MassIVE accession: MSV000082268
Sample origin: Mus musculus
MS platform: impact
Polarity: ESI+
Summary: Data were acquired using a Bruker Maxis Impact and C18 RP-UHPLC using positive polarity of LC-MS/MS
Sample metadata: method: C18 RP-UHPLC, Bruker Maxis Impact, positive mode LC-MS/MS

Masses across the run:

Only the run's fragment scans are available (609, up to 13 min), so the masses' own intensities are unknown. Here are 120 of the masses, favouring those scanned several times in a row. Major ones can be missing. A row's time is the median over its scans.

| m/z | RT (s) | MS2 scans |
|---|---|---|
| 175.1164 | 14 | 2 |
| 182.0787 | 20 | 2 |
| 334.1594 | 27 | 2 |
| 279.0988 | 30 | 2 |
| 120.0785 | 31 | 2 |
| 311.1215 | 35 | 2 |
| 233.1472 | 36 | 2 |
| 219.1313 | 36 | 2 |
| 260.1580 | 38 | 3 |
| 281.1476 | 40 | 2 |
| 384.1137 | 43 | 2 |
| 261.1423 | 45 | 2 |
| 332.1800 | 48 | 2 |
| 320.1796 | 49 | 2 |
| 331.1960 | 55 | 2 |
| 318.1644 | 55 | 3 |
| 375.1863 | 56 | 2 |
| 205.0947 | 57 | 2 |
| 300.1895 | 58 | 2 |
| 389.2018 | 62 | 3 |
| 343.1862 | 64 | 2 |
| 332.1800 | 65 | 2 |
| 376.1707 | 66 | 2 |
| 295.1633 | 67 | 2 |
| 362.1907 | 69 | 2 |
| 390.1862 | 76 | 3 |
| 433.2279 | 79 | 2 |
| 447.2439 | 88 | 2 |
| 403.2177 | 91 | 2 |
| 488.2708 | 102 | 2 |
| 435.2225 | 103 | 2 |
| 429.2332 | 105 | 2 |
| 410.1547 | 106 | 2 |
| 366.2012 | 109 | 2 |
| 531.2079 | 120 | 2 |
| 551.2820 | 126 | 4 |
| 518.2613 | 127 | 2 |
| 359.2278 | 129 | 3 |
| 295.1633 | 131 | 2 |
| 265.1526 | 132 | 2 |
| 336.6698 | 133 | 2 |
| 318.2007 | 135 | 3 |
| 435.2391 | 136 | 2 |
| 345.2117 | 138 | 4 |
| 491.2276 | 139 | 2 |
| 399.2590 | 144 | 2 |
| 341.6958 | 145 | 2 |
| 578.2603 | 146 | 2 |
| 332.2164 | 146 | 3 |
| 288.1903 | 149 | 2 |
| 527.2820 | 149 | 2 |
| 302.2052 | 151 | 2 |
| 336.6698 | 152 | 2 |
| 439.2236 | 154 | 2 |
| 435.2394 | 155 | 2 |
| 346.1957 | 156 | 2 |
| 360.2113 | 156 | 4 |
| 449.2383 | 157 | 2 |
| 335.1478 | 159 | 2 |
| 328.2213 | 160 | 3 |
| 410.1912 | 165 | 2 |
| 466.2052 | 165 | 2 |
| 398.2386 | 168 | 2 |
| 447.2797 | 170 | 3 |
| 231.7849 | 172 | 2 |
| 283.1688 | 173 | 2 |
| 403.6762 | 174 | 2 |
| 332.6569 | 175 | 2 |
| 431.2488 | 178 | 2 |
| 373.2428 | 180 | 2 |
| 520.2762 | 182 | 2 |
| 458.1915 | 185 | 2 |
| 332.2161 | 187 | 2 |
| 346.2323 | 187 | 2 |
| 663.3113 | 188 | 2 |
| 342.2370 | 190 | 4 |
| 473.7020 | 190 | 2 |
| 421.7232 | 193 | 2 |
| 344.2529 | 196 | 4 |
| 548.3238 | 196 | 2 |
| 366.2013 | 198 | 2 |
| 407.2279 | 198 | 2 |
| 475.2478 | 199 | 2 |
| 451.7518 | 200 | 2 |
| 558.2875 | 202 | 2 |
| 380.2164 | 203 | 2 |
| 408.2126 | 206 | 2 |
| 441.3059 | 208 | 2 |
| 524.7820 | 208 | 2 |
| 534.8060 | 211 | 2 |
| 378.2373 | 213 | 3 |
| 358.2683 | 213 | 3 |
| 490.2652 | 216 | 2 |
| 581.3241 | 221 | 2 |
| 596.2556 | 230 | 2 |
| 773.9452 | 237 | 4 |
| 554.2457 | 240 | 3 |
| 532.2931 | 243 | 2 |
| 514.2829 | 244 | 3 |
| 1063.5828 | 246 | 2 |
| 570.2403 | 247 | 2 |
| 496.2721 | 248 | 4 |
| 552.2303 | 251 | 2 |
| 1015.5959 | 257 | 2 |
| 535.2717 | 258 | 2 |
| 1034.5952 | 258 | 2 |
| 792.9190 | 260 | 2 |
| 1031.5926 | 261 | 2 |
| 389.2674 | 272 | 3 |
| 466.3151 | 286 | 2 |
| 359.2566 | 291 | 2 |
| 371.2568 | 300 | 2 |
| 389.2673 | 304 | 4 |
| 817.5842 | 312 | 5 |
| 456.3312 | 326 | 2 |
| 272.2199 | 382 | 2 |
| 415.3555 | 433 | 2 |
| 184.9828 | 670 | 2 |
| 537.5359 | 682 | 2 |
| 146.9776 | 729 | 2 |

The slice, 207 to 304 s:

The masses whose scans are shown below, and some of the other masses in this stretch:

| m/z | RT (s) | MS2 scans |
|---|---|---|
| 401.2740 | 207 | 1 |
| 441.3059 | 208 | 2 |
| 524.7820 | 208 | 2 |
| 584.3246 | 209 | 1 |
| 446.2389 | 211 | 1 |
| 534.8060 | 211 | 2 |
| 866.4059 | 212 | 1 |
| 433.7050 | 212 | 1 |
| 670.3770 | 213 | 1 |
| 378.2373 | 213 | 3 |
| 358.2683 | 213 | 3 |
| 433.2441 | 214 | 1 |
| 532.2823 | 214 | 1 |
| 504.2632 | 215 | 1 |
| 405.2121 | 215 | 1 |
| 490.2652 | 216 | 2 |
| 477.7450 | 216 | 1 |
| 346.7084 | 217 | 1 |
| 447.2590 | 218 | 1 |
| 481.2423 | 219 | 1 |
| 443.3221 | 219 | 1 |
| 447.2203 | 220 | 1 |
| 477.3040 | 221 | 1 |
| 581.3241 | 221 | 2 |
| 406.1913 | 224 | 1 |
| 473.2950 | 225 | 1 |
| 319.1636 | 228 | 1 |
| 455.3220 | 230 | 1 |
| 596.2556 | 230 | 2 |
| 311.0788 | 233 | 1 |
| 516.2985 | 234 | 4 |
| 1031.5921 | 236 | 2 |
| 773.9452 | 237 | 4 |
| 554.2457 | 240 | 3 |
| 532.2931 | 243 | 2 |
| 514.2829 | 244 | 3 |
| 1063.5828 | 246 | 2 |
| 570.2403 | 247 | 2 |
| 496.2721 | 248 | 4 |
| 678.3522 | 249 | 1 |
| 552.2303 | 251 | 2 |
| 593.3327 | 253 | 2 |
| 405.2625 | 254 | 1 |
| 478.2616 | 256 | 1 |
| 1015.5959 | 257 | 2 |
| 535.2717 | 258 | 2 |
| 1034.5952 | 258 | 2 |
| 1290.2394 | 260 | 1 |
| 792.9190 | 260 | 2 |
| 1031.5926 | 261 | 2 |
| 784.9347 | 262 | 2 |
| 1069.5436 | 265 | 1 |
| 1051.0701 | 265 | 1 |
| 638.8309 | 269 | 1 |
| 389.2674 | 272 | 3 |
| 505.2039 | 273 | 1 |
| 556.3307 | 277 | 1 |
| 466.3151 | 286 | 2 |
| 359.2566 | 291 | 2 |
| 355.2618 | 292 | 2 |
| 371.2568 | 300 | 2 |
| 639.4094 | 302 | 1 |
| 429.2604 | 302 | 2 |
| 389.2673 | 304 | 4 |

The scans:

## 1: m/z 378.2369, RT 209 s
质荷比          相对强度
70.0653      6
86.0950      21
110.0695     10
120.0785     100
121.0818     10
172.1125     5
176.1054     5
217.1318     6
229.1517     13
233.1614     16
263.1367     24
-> Ion C20H32N3O4+, likely [M+H]+ of C20H31N3O4; structure open. (p = 0.93).
Candidates for C20H31N3O4 [M+H]+, with the chance of each:
- Phe-Val-Ile, CCC(C)C(NC(=O)C(NC(=O)C(N)Cc1ccccc1)C(C)C)C(=O)O (0.05)
- Phe-Leu-Val, CC(C)CC(NC(=O)C(N)Cc1ccccc1)C(=O)NC(C(=O)O)C(C)C (0.05)
- Phe-Ile-Val, CCC(C)C(NC(=O)C(N)Cc1ccccc1)C(=O)NC(C(=O)O)C(C)C (0.04)
- other (0.86)
Assigned peaks:
- m/z 263.1367 C14H19N2O3+
- m/z 233.1614 C14H21N2O+
- m/z 229.1517 C11H21N2O3+
- m/z 217.1318 C13H17N2O+
- m/z 176.1054 C11H14NO+
- m/z 110.0695 C5H8N3+
- m/z 86.0950 C5H12N+
- m/z 70.0653 C4H8N+

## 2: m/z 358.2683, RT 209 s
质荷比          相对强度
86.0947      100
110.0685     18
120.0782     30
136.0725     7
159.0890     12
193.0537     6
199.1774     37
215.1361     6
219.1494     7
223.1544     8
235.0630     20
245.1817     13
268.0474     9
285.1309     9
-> Ion C18H36N3O4+, likely [M+H]+ of C18H35N3O4; structure open. (p = 0.94).
Candidates for C18H35N3O4 [M+H]+, with the chance of each:
- Leu-leu-leu, CC(C)CC(N)C(=O)NC(CC(C)C)C(=O)NC(CC(C)C)C(=O)O (0.13)
- Leu-Leu-Ile, CCC(C)C(NC(=O)C(CC(C)C)NC(=O)C(N)CC(C)C)C(=O)O (0.04)
- Ile-Ile-Ile, CCC(C)C(N)C(=O)NC(C(=O)NC(C(=O)O)C(C)CC)C(C)CC (0.03)
- other (0.80)
Assigned peaks:
- m/z 245.1817 C12H25N2O3+
- m/z 215.1361 C10H19N2O3+
- m/z 199.1774 C11H23N2O+
- m/z 159.0890 C10H11N2+
- m/z 86.0947 C5H12N+

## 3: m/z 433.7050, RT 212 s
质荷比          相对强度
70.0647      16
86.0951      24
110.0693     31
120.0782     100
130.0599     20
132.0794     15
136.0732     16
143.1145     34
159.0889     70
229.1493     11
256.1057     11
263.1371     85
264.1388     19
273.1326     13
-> Small ions: 132.0794 C9H10N+, 86.0951 C5H12N+, 70.0647 C4H8N+. Possible markers: 86.0951 (leucine or isoleucine immonium), 70.0647 (proline immonium).

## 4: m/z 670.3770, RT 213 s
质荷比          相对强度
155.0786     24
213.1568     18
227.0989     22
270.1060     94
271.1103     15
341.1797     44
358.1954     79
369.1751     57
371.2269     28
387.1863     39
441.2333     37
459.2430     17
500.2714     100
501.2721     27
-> Unknown.

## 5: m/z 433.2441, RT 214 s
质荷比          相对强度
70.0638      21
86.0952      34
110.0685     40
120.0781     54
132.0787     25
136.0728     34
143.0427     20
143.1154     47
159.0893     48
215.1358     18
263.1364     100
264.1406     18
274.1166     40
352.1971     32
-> Ion formula probably C22H33N4O5+. (p = 0.69).
Assigned peaks:
- m/z 352.1971 C21H26N3O2+
- m/z 274.1166 C14H16N3O3+
- m/z 263.1364 C14H19N2O3+
- m/z 215.1358 C10H19N2O3+
- m/z 159.0893 C10H11N2+
- m/z 143.1154 C7H15N2O+
- m/z 143.0427 C5H7N2O3+
- m/z 132.0787 C9H10N+
- m/z 86.0952 C5H12N+
- m/z 70.0638 C4H8N+

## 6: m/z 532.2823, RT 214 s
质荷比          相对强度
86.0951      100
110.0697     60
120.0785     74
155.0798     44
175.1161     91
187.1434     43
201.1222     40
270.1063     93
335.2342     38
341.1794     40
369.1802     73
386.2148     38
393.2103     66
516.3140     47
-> Small ions: 86.0951 C5H12N+. Possible markers: 86.0951 (leucine or isoleucine immonium).

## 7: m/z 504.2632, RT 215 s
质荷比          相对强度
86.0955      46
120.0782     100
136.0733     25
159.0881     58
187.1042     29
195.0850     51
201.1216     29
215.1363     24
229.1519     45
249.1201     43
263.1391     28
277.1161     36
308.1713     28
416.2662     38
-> Small ions: 86.0955 C5H12N+. Possible markers: 86.0955 (leucine or isoleucine immonium).

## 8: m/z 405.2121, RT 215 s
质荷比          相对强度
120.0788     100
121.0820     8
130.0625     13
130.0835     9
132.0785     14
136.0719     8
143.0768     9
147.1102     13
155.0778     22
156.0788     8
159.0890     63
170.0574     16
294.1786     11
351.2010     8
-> Ion C20H29N4O5+, likely [M+H]+ of C20H28N4O5; structure open. (p = 0.74).
Assigned peaks:
- m/z 351.2010 C17H27N4O4+ (loss of C3H2O)
- m/z 294.1786 C15H24N3O3+
- m/z 170.0574 C11H8NO+
- m/z 159.0890 C10H11N2+
- m/z 147.1102 C6H15N2O2+
- m/z 132.0785 C9H10N+
- m/z 130.0625 C9H8N+

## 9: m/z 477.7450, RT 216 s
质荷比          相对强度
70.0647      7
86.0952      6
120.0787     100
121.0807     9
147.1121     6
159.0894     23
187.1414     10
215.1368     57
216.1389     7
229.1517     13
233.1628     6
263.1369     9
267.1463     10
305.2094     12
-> Small ions: 159.0894 C10H11N2+, 86.0952 C5H12N+, 70.0647 C4H8N+. Possible markers: 159.0894 (tryptophan immonium).

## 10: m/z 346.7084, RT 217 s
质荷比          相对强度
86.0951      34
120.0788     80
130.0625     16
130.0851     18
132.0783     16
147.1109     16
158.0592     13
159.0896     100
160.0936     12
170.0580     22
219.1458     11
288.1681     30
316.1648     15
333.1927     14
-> Small ions: 86.0951 C5H12N+. Possible markers: 86.0951 (leucine or isoleucine immonium).

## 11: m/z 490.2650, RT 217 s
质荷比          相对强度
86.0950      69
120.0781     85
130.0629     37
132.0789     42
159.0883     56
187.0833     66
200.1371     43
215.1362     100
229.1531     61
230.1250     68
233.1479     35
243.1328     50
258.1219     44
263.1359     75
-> Ion formula probably C24H36N5O6+. A better scan would help confirm this. (p = 0.72).
Assigned peaks:
- m/z 263.1359 C14H19N2O3+
- m/z 258.1219 C14H16N3O2+
- m/z 243.1328 C11H19N2O4+
- m/z 233.1479 C10H21N2O4+
- m/z 230.1250 C13H16N3O+
- m/z 229.1531 C11H21N2O3+
- m/z 215.1362 C10H19N2O3+
- m/z 200.1371 C9H18N3O2+
- m/z 132.0789 C9H10N+
- m/z 130.0629 C9H8N+
- m/z 86.0950 C5H12N+

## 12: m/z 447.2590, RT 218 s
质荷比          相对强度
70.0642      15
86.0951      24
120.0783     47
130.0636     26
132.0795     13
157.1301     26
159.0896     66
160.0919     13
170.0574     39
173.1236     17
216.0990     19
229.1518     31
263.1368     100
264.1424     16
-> Ion formula probably C23H35N4O5+. (p = 0.71).
Assigned peaks:
- m/z 263.1368 C14H19N2O3+
- m/z 229.1518 C11H21N2O3+
- m/z 216.0990 C13H14NO2+
- m/z 170.0574 C11H8NO+
- m/z 159.0896 C10H11N2+
- m/z 132.0795 C9H10N+
- m/z 130.0636 C9H8N+
- m/z 86.0951 C5H12N+
- m/z 70.0642 C4H8N+

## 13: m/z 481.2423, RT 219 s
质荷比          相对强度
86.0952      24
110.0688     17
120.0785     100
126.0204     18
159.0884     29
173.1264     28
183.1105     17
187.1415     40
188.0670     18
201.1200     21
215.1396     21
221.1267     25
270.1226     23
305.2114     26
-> Small ions: 86.0952 C5H12N+. Possible markers: 86.0952 (leucine or isoleucine immonium).

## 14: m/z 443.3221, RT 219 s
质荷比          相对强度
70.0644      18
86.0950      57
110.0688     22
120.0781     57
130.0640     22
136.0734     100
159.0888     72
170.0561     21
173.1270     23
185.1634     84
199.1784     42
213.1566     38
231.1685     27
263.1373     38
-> Ion C22H43N4O5+, likely [M+H]+ of C22H42N4O5; structure open. (p = 0.87).
Assigned peaks:
- m/z 231.1685 C11H23N2O3+
- m/z 213.1566 C11H21N2O2+
- m/z 199.1784 C11H23N2O+
- m/z 185.1634 C10H21N2O+
- m/z 173.1270 C8H17N2O2+
- m/z 159.0888 C10H11N2+
- m/z 130.0640 C9H8N+
- m/z 110.0688 C5H8N3+
- m/z 86.0950 C5H12N+
- m/z 70.0644 C4H8N+

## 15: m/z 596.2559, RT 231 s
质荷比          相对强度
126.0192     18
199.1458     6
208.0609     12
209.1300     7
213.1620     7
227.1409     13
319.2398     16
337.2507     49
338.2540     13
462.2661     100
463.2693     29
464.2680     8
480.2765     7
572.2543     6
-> Tentatively 3-Sulfocholyltaurine, CC(CCC(=O)NCCS(=O)(=O)O)C1CCC2C3C(O)CC4CC(OS(=O)(=O)O)CCC4(C)C3CC(O)C12C or a related isomer (C26H45NO10S2, [M+H]+). (p = 0.53).
Candidates for C26H45NO10S2 [M+H]+, with the chance of each:
- 3-Sulfocholyltaurine, CC(CCC(=O)NCCS(=O)(=O)O)C1CCC2C3C(O)CC4CC(OS(=O)(=O)O)CCC4(C)C3CC(O)C12C (0.40)
- CC(CCC(=O)NCCS(=O)(=O)O)C1CCC2C3C(OS(=O)(=O)O)CC4CC(O)CCC4(C)C3CC(O)C12C (0.13)
- CC(CCC(=O)NCCS(=O)(=O)O)C1CCC2C3C(OS(=O)(=O)O)C(O)C4CC(O)CCC4(C)C3CCC12C (0.06)
- other (0.41)
Assigned peaks:
- m/z 227.1409 C16H19O+
- m/z 213.1620 C16H21+
- m/z 209.1300 C16H17+
- m/z 208.0609 C7H14NO4S+
- m/z 199.1458 C15H19+
- m/z 126.0192 C2H8NO3S+

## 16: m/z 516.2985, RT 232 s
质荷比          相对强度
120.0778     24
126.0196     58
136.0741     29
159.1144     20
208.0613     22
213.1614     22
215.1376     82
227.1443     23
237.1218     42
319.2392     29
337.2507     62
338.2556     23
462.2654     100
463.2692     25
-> Ion C26H46NO7S+, likely [M+H]+ of C26H45NO7S; structure open. (p = 0.97).
Candidates for C26H45NO7S [M+H]+, with the chance of each:
- CC(CCC(=O)NCCS(=O)(=O)O)C1CCC2C3(O)CCC4CC(O)CCC4(C)C3CC(O)C12C (0.07)
- taurohyocholic acid, CC(CCC(=O)NCCS(=O)(=O)O)C1CCC2C3C(O)C(O)C4CC(O)CCC4(C)C3CCC12C (0.05)
- other (0.88)
Assigned peaks:
- m/z 462.2654 C26H40NO4S+ (loss of 3 H2O)
- m/z 227.1443 C13H23OS+
- m/z 213.1614 C16H21+
- m/z 208.0613 C7H14NO4S+
- m/z 159.1144 C12H15+
- m/z 126.0196 C2H8NO3S+

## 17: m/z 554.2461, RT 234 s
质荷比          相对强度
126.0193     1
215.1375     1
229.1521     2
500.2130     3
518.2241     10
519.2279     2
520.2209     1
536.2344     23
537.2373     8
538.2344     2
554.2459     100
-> Precursor loses 3 H2O to 500.2130. Candidate ion formulas, none certain: C27H37N3NaO8+, score 0.50; C29H36N3O8+, score 0.19. Top candidate: [M+Na]+ of C27H37N3O8.

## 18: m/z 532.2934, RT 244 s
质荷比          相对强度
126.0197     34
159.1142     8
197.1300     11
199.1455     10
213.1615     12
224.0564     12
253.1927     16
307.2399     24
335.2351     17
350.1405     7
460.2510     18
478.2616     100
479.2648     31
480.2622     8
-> Ion C26H46NO8S+, likely [M+H]+ of C26H45NO8S; structure open.

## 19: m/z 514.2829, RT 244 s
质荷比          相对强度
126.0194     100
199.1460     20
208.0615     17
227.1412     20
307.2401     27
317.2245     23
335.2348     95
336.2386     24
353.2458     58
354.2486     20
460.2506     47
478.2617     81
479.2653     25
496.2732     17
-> Tentatively 7-oxo-taurodeoxycholate, CC(CCC(=O)NCCS(=O)(=O)O)C1CCC2C3C(=O)CC4CC(O)CCC4(C)C3CC(O)C12C (C26H43NO7S, [M+H]+). (p = 0.69).
Candidates for C26H43NO7S [M+H]+, with the chance of each:
- 7-oxo-taurodeoxycholate, CC(CCC(=O)NCCS(=O)(=O)O)C1CCC2C3C(=O)CC4CC(O)CCC4(C)C3CC(O)C12C (0.69)
- other (0.31)
Assigned peaks:
- m/z 227.1412 C16H19O+
- m/z 208.0615 C7H14NO4S+
- m/z 199.1460 C15H19+
- m/z 126.0194 C2H8NO3S+

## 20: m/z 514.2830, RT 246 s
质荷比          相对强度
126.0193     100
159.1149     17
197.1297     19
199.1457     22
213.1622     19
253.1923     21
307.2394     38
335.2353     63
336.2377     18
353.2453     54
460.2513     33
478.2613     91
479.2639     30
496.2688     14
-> Tentatively 7-oxo-taurodeoxycholate, CC(CCC(=O)NCCS(=O)(=O)O)C1CCC2C3C(=O)CC4CC(O)CCC4(C)C3CC(O)C12C (C26H43NO7S, [M+H]+). (p = 0.66).
Candidates for C26H43NO7S [M+H]+, with the chance of each:
- 7-oxo-taurodeoxycholate, CC(CCC(=O)NCCS(=O)(=O)O)C1CCC2C3C(=O)CC4CC(O)CCC4(C)C3CC(O)C12C (0.66)
- other (0.34)
Assigned peaks:
- m/z 496.2688 C26H42NO6S+ (loss of H2O)
- m/z 253.1923 C19H25+
- m/z 213.1622 C16H21+
- m/z 199.1457 C15H19+
- m/z 197.1297 C15H17+
- m/z 159.1149 C12H15+
- m/z 126.0193 C2H8NO3S+

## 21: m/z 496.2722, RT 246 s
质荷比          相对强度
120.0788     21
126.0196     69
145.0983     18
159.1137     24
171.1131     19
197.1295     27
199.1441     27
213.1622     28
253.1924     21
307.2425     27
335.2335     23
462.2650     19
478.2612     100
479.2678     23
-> Elutes with scan 18, and together they fit one molecule, C26H45NO8S, as [M+H]+ there and [M+H-2H2O]+ here. That would make the ion C26H42NO6S+.
Candidates for C26H41NO6S [M+H]+, with the chance of each:
- CC(CCC(=O)NCCS(=O)(=O)O)C1CCC2C3C(O)CC4=CC(=O)CCC4(C)C3CCC12C (0.16)
- CC(CCC(=O)NCCS(=O)(=O)O)C1CCC2C3CCC4CC(=O)CCC4(C)C3=CC(O)C12C (in silico) (0.04)
- other (0.80)
Assigned peaks:
- m/z 335.2335 C24H31O+
- m/z 253.1924 C19H25+
- m/z 213.1622 C16H21+
- m/z 197.1295 C15H17+
- m/z 159.1137 C12H15+
- m/z 145.0983 C11H13+
- m/z 126.0196 C2H8NO3S+

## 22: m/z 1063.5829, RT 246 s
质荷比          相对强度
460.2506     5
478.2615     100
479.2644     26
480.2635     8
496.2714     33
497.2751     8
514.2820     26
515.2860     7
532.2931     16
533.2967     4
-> Comes out with scan 18, and the two masses fit one molecule, C26H45NO8S, as [M+H]+ there and [2M+H]+ here. The ion is then C52H91N2O16S2+.

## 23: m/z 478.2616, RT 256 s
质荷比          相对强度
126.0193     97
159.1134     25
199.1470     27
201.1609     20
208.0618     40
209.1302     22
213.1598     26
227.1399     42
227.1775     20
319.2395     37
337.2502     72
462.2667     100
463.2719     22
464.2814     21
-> Composition C26H40NO5S+; not identified further. (p = 0.92).
Assigned peaks:
- m/z 227.1775 C17H23+
- m/z 227.1399 C16H19O+
- m/z 213.1598 C16H21+
- m/z 209.1302 C16H17+
- m/z 208.0618 C7H14NO4S+
- m/z 201.1609 C15H21+
- m/z 199.1470 C15H19+
- m/z 126.0193 C2H8NO3S+

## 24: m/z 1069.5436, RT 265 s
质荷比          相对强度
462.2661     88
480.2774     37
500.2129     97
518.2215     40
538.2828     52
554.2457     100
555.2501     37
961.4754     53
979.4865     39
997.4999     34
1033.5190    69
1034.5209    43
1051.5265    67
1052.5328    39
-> Ion formula probably C52H90KN2O14S2+. Another ion of the same compound would help confirm this. (p = 0.77).
Assigned peaks:
- m/z 1051.5265 C52H88KN2O13S2+ (loss of H2O)
- m/z 1033.5190 C52H86KN2O12S2+ (loss of 2 H2O)

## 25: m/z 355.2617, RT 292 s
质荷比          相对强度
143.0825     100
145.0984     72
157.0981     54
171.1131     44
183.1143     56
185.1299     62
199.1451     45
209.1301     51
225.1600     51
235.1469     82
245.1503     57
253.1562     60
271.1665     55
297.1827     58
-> Composition C24H35O2+; not identified further. (p = 0.92).
Candidates for C24H38O4 [M+H-2H2O]+, with the chance of each:
- Apocholic acid, CC(CCC(=O)O)C1CCC2=C3CCC4CC(O)CCC4(C)C3CC(O)C21C (0.05)
- 3a,7k-chenodeoxy-cholic-acid, CC(CCC(=O)O)C1CCC2C3C(=O)CC4CC(O)CCC4(C)C3CCC12C (0.05)
- other (0.90)
Assigned peaks:
- m/z 297.1827 C20H25O2+ (loss of C4H10)
- m/z 271.1665 C18H23O2+ (loss of C6H12)
- m/z 253.1562 C18H21O+
- m/z 245.1503 C16H21O2+
- m/z 225.1600 C17H21+
- m/z 209.1301 C16H17+
- m/z 199.1451 C15H19+
- m/z 185.1299 C14H17+
- m/z 183.1143 C14H15+
- m/z 157.0981 C12H13+
- m/z 145.0984 C11H13+

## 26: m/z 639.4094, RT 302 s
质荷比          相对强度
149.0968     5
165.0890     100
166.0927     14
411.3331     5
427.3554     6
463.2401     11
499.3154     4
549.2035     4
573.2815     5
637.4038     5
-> Ion formula probably C35H59O10+. (p = 0.72).
Assigned peaks:
- m/z 427.3554 C29H47O2+
- m/z 165.0890 C10H13O2+

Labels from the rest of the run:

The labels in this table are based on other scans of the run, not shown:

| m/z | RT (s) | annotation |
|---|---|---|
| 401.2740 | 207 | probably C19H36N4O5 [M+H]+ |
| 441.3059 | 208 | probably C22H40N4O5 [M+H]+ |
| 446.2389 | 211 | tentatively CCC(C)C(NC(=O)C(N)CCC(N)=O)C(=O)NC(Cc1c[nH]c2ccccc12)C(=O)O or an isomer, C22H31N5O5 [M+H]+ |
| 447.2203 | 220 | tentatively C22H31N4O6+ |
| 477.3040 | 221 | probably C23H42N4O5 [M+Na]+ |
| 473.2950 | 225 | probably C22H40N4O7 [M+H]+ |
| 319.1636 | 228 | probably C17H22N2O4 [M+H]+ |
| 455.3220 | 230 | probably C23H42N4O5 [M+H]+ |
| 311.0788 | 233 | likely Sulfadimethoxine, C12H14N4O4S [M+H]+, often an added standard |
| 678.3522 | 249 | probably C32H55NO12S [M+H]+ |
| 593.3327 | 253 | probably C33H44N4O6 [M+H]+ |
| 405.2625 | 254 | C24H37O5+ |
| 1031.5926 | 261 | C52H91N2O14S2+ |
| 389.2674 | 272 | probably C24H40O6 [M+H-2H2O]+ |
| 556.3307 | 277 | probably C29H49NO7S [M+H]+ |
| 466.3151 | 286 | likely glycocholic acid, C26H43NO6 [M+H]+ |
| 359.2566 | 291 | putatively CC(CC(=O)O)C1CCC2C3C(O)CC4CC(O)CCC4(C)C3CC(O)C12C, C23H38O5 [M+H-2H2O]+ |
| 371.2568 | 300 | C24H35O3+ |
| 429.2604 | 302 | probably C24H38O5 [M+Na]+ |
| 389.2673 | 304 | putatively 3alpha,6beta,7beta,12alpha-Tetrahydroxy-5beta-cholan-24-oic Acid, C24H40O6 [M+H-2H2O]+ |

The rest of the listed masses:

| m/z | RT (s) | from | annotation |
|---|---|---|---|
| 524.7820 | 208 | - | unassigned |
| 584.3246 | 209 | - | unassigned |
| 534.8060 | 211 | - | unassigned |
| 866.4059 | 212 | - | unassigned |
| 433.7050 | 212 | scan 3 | unassigned |
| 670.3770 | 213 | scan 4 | unassigned |
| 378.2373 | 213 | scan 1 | probably C20H31N3O4 [M+H]+ |
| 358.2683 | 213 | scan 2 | probably C18H35N3O4 [M+H]+ |
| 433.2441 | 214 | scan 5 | tentatively C22H33N4O5+ |
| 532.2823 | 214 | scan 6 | unassigned |
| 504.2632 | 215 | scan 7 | unassigned |
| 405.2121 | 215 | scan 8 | probably C20H28N4O5 [M+H]+ |
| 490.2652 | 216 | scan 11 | tentatively C24H36N5O6+ |
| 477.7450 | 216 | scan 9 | unassigned |
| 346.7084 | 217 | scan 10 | unassigned |
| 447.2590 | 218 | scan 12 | tentatively C23H35N4O5+ |
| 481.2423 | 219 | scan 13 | unassigned |
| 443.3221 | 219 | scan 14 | probably C22H42N4O5 [M+H]+ |
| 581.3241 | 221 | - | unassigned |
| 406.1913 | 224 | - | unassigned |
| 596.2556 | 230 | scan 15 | tentatively 3-Sulfocholyltaurine or an isomer, C26H45NO10S2 [M+H]+ |
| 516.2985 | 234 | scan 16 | probably C26H45NO7S [M+H]+ |
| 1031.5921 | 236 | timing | probably [2M+H]+ of the molecule that gives 516.2985 (C26H45NO7S) |
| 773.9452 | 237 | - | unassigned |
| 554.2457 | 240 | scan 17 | unassigned |
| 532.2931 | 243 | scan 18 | probably C26H45NO8S [M+H]+ |
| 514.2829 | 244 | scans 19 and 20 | tentatively 7-oxo-taurodeoxycholate, C26H43NO7S [M+H]+ |
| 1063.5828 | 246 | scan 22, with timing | probably [2M+H]+ of the molecule that gives 532.2931 (C26H45NO8S) |
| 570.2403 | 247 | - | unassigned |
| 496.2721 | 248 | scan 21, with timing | probably [M+H-2H2O]+ of the molecule that gives 532.2931 (C26H45NO8S) |
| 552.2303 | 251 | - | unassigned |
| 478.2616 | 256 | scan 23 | C26H40NO5S+ |
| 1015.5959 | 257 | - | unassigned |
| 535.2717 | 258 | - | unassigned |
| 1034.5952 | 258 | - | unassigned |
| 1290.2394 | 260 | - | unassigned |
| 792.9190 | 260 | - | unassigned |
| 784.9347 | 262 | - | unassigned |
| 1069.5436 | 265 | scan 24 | tentatively C52H90KN2O14S2+ |
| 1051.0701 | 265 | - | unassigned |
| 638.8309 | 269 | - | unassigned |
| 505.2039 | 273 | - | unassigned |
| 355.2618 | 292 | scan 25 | C24H35O2+ |
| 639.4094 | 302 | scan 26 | tentatively C35H59O10+ |

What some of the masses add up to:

- At 234 s, 2 masses probably come from one molecule, C26H45NO7S: 516.2985 [M+H]+ and 1031.5921 [2M+H]+.
- At 243 s, 3 masses probably come from one molecule, C26H45NO8S: 532.2931 [M+H]+, 496.2721 [M+H-2H2O]+ and 1063.5828 [2M+H]+.